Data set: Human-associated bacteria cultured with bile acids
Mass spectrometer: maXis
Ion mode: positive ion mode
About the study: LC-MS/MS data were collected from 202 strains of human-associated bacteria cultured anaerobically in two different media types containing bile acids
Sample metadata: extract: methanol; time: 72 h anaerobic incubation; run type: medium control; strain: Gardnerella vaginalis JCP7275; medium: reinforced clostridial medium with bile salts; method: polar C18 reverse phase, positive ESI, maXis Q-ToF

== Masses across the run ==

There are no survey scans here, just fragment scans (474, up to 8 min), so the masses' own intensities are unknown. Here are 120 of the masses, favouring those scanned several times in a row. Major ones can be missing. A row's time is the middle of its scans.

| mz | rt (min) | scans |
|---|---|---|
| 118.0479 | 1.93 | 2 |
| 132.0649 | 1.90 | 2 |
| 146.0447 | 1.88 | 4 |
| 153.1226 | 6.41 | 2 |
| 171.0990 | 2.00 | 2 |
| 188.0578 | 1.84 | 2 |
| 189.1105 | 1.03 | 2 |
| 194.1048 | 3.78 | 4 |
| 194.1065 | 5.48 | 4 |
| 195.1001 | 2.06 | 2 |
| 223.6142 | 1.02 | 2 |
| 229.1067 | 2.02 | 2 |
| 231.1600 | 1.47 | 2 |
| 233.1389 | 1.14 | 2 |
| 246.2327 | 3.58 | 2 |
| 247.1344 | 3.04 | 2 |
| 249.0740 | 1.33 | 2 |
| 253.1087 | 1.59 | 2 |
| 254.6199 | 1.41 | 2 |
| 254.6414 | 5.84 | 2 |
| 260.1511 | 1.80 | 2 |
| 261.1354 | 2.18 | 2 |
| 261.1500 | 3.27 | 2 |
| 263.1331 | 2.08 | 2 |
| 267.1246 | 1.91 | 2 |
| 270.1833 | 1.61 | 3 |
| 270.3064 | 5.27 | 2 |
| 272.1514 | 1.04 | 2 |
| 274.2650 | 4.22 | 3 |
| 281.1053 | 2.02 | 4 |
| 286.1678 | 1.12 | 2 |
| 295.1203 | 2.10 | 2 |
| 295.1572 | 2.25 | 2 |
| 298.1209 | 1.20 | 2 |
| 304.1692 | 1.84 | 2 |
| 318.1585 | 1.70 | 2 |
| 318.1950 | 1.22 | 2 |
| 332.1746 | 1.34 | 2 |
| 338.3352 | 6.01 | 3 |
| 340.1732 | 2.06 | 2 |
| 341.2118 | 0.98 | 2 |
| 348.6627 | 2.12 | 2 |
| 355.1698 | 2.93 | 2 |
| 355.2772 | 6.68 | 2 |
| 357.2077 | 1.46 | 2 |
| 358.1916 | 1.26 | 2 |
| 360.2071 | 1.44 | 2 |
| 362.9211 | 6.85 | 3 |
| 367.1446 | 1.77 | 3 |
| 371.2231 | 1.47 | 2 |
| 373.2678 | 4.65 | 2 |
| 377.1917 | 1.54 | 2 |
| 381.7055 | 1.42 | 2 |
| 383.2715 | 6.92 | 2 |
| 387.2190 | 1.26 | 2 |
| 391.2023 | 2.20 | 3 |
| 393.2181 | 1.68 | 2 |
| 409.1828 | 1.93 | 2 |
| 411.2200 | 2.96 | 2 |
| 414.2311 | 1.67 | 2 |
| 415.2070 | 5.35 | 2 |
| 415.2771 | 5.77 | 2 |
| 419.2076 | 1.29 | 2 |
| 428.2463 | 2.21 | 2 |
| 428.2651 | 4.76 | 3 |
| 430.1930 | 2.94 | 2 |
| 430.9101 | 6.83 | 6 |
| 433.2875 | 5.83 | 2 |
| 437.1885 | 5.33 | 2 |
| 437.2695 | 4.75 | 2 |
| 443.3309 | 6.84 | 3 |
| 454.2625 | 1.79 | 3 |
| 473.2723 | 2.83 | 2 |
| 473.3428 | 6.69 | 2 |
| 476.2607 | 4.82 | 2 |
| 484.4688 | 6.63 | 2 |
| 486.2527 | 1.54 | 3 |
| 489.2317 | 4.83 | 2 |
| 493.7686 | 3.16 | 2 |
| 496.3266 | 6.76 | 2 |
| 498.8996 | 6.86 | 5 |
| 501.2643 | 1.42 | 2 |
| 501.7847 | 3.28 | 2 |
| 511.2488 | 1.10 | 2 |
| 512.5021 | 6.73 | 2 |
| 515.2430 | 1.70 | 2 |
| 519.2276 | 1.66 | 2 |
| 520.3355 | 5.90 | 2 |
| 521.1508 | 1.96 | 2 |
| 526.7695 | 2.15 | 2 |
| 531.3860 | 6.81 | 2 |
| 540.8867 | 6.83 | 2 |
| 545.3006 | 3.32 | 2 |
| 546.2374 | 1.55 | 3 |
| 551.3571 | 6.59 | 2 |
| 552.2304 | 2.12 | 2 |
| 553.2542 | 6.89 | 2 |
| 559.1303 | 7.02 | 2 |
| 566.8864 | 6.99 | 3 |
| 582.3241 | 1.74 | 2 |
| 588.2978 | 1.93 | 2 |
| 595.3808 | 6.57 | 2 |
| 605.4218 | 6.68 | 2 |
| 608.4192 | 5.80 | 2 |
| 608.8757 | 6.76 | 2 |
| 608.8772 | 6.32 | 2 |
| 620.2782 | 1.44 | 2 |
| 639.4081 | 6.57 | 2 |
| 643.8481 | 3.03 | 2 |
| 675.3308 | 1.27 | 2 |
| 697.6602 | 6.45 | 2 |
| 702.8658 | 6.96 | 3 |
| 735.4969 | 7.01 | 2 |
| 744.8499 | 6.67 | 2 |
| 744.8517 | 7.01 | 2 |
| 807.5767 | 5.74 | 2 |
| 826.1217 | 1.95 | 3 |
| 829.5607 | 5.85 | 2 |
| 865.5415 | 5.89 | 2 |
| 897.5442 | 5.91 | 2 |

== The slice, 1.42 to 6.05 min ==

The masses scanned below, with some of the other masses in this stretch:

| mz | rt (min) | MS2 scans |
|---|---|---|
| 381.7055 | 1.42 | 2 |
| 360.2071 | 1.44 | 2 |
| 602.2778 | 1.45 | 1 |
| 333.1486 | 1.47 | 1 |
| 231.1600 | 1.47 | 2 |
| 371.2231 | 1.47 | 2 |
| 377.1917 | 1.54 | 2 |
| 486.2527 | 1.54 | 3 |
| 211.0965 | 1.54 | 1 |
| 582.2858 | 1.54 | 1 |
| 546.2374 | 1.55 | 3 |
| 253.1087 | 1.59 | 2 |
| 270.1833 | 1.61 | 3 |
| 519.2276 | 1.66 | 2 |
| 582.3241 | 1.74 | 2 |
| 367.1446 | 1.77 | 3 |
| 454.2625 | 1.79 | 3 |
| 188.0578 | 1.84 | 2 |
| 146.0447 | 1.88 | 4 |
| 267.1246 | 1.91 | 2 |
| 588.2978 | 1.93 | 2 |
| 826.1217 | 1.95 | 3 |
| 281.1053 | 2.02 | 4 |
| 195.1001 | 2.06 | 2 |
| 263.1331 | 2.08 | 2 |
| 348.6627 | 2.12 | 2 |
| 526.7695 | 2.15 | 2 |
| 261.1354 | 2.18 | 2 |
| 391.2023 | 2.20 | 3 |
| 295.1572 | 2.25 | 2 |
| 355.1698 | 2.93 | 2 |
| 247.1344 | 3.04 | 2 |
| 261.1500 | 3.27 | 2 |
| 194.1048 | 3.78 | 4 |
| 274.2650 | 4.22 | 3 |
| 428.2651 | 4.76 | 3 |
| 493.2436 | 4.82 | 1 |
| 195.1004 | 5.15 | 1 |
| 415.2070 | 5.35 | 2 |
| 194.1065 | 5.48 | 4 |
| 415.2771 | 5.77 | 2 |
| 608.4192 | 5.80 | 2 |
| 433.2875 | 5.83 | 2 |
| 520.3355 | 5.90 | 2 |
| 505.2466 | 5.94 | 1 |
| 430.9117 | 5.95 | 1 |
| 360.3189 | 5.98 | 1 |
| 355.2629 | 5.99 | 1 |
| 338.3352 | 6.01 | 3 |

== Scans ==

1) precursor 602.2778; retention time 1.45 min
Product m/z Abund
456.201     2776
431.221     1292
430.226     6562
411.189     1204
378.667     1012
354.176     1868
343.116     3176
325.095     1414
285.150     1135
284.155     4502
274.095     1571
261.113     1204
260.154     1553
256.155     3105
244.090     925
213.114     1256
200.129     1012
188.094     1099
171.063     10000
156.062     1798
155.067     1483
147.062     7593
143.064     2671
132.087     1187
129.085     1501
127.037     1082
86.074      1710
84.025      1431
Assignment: Likely formula C24H39N7O11 ([M+H]+, ion C24H40N7O11+). A better scan would help confirm this. (p = 0.89).
Peaks: 188.094 C9H10N5+ | 200.129 C10H18NO3+ | 213.114 C12H13N4+ | 285.150 C7H21N6O6+ | 456.201 C21H26N7O5+

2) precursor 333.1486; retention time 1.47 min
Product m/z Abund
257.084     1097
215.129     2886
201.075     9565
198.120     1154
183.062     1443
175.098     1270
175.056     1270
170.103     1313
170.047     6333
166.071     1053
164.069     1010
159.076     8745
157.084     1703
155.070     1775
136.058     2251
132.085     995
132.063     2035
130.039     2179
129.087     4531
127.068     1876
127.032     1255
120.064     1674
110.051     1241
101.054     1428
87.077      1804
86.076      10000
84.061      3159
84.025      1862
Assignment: Fragments with one fitting formula: 170.103 C6H12N5O+, 159.076 C6H11N2O3+.

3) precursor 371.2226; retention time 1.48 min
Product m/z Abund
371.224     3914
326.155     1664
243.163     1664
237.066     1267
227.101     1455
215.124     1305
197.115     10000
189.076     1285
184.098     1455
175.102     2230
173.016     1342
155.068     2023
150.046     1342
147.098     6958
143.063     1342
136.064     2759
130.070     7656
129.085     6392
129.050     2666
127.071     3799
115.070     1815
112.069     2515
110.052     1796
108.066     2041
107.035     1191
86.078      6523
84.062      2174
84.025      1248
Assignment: Fragments with one fitting formula: 108.066 C3H10NO3+.

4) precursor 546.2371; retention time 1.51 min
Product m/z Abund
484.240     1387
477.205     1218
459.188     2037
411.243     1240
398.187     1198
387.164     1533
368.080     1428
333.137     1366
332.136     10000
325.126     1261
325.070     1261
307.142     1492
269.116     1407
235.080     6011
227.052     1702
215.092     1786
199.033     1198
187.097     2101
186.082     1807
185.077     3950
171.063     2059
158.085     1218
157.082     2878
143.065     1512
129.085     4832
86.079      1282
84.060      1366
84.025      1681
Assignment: Tentative composition C22H36N5O11+. A better scan would help confirm this. (p = 0.59).
Peaks: 171.063 C6H9N3O3+• | 185.077 C4H13N2O6+ | 227.052 C5H11N2O8+ | 235.080 C9H15O7+ | 325.126 C11H21N2O9+ | 332.136 C17H20N2O5+• | 368.080 C10H16N4O11+• | 398.187 C13H28N5O9+ | 477.205 C18H31N5O10+• | 484.240 C21H34N5O8+

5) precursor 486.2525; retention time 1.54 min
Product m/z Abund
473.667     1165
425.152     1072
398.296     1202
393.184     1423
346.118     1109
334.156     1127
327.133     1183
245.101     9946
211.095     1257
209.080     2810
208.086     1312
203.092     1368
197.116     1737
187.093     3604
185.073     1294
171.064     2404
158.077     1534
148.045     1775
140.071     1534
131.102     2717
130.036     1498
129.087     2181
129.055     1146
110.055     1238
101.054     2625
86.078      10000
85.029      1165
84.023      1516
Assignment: Fragments with one fitting formula: 140.071 C7H10NO2+, 129.055 C6H9O3+, 85.029 C4H5O2+.

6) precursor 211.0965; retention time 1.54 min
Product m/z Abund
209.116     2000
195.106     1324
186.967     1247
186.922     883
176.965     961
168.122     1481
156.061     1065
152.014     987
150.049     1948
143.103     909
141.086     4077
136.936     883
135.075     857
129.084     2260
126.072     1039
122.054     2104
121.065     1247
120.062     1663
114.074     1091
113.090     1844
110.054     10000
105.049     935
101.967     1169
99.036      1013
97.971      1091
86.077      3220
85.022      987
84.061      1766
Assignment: Tentative composition C11H15O4+. This ion alone may not settle the call. Much of the strong signal is not assigned to this ion.

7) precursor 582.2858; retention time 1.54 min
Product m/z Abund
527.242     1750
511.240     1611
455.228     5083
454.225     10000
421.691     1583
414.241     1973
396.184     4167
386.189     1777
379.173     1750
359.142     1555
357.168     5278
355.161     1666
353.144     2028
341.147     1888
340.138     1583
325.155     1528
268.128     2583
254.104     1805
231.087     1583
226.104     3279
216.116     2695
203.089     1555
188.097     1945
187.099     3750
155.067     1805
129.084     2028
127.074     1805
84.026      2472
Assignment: Tentative composition C25H40N7O9+. A better scan would help confirm this. (p = 0.68).
Peaks: 187.099 C12H13NO+• | 254.104 C13H12N5O+ | 268.128 C12H18N3O4+ | 325.155 C19H21N2O3+ | 355.161 C15H23N4O6+ | 359.142 C13H21N5O7+• | 386.189 C12H28N5O9+ | 396.184 C12H26N7O8+ | 454.225 C15H32N7O9+ | 511.240 C23H35N4O9+
Chance of each structure for C25H39N7O9 [M+H]+: 0.10 CC(N)C(=O)NCC(=O)N1CCCC1C(=O)N1CC(O)CC1C(=O)NCC(=O)N1CCCC1C(=O)NC(C)C(=O)O (in silico) | 0.90 other

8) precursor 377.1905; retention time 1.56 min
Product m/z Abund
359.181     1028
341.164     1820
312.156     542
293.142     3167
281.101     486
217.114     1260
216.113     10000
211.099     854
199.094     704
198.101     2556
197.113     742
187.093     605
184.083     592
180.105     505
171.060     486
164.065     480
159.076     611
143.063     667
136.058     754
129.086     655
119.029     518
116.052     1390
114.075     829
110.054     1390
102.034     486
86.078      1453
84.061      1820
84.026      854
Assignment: Ion formula C16H29N2O8+; adduct and structure open. A better scan would help confirm this.

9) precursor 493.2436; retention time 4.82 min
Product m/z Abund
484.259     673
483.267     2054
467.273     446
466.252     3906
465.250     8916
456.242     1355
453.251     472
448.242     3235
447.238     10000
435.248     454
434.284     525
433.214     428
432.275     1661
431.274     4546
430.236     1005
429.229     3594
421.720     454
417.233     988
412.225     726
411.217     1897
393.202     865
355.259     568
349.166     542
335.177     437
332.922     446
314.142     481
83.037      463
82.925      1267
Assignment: Tentative composition C27H33N4O5+. A better scan would help confirm this. (p = 0.84).
Peaks: 335.177 C21H23N2O2+ | 349.166 C20H21N4O2+ | 429.229 C26H29N4O2+ | 430.236 C26H30N4O2+• | 433.214 C26H29N2O4+ | 447.238 C26H31N4O3+ | 465.250 C26H33N4O4+

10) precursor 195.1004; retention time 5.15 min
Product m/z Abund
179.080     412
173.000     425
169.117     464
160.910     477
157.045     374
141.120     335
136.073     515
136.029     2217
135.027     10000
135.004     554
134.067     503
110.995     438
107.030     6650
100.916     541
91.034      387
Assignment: Tentative composition C11H15O3+. A better scan would help confirm this. Much of the strong signal is not assigned to this ion.

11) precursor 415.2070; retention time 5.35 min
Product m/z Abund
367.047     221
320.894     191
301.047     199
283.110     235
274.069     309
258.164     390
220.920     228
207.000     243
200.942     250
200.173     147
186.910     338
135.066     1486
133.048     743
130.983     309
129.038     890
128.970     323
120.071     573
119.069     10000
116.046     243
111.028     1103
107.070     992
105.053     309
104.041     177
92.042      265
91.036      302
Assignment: Tentative composition C22H32NaO6+. A better scan would help confirm this.

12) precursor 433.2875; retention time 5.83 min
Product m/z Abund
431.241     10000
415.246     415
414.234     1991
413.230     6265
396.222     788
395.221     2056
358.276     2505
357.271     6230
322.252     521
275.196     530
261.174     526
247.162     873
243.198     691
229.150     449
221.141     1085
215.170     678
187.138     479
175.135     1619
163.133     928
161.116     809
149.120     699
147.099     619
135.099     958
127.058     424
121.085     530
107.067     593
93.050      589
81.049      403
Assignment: Fragments with one fitting formula: 163.133 C8H19O3+, 121.085 C5H13O3+.

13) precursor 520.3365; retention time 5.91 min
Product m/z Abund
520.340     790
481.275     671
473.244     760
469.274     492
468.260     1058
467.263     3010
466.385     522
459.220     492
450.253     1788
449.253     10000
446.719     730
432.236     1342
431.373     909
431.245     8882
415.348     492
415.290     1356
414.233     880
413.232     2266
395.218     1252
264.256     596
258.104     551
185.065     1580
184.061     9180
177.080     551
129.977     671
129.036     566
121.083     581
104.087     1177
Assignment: Tentatively the lipid LPC 18:2 (C26H50NO7P, [M+H]+). A better scan would help confirm this. (p = 0.54).
Peaks: 184.061 C8H10NO4+ | 395.218 C18H36O7P+ | 431.245 C21H38NO6P+• | 520.340 C26H51NO7P+ precursor

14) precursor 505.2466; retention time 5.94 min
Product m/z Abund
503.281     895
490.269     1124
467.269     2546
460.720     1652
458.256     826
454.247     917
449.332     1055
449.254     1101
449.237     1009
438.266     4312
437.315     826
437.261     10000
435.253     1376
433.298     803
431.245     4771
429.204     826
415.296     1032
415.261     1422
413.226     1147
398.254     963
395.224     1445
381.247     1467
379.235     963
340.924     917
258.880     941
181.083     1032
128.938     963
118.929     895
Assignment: Tentative composition C25H37N4O5S+. A better scan would help confirm this.

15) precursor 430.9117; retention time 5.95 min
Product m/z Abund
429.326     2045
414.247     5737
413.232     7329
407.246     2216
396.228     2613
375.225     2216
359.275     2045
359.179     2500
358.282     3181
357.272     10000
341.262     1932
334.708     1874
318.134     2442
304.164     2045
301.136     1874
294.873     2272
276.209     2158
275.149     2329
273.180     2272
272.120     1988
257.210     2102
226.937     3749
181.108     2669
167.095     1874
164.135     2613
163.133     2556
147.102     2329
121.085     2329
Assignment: Reads as salt cluster ion. A better scan would help confirm this. (p = 0.56)

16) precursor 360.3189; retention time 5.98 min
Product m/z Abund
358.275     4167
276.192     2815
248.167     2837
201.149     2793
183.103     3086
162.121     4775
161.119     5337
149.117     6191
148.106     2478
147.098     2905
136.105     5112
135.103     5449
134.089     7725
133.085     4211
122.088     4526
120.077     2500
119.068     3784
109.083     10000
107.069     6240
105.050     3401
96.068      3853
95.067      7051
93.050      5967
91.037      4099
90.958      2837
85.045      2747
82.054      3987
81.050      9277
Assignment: Fragments with one fitting formula: 149.117 C7H17O3+.

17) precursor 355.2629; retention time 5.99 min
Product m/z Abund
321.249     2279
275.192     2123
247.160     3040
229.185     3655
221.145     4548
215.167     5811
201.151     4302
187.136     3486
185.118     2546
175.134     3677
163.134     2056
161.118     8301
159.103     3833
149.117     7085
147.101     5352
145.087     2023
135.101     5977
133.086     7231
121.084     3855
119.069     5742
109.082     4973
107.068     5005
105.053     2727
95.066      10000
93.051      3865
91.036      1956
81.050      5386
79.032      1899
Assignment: Ion formula C24H35O2+; adduct and structure open. A better scan would help confirm this. Much of the strong signal is not assigned to this ion.

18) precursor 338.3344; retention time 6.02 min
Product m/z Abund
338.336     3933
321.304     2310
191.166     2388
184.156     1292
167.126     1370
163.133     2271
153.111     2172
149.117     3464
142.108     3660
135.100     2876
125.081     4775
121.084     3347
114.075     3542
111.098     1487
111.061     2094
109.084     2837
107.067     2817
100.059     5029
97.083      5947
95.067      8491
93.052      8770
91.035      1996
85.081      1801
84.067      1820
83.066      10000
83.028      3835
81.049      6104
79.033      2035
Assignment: Unassigned.

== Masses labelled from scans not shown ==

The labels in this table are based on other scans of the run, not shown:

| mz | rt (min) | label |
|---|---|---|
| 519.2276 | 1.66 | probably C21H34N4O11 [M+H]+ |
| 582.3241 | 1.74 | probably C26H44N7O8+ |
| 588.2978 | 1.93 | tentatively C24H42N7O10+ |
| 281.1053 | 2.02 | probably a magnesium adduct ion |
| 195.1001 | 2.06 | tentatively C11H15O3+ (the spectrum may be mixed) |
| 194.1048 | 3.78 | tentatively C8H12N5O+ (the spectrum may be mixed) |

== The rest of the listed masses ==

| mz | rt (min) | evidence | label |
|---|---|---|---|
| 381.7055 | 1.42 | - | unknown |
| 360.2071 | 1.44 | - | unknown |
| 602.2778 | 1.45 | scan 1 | probably C24H39N7O11 [M+H]+ |
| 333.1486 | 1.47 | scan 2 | unknown |
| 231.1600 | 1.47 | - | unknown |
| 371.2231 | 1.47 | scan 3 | unknown |
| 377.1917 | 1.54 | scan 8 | probably C16H29N2O8+ |
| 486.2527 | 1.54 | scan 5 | unknown |
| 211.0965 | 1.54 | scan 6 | tentatively C11H15O4+ (the spectrum may be mixed) |
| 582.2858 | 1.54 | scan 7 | tentatively C25H40N7O9+ |
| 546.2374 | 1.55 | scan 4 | tentatively C22H36N5O11+ |
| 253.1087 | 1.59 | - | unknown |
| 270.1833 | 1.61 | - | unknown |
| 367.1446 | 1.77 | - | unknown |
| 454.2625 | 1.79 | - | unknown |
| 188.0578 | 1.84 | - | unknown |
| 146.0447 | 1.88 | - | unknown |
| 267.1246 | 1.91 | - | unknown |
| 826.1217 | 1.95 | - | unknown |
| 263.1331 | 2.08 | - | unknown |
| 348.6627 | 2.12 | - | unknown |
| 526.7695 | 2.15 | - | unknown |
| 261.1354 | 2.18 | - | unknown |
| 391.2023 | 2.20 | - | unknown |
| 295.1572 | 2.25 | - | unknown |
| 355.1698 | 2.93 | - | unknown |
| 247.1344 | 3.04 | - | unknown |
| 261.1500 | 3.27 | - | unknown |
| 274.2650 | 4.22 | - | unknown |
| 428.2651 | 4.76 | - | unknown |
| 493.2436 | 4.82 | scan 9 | tentatively C27H33N4O5+ |
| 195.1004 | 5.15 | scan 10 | tentatively C11H15O3+ (the spectrum may be mixed) |
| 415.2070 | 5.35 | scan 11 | tentatively C22H32NaO6+ |
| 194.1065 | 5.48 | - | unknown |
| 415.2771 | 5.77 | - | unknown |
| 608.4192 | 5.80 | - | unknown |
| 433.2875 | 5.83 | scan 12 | unknown |
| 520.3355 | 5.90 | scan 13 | tentatively LPC 18:2, C26H50NO7P [M+H]+ |
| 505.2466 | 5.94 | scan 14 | tentatively C25H37N4O5S+ |
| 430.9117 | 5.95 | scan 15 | probably a salt cluster ion |
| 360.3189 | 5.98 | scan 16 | unknown |
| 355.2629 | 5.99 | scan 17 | probably C24H35O2+ (the spectrum may be mixed) |
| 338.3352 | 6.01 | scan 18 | unknown |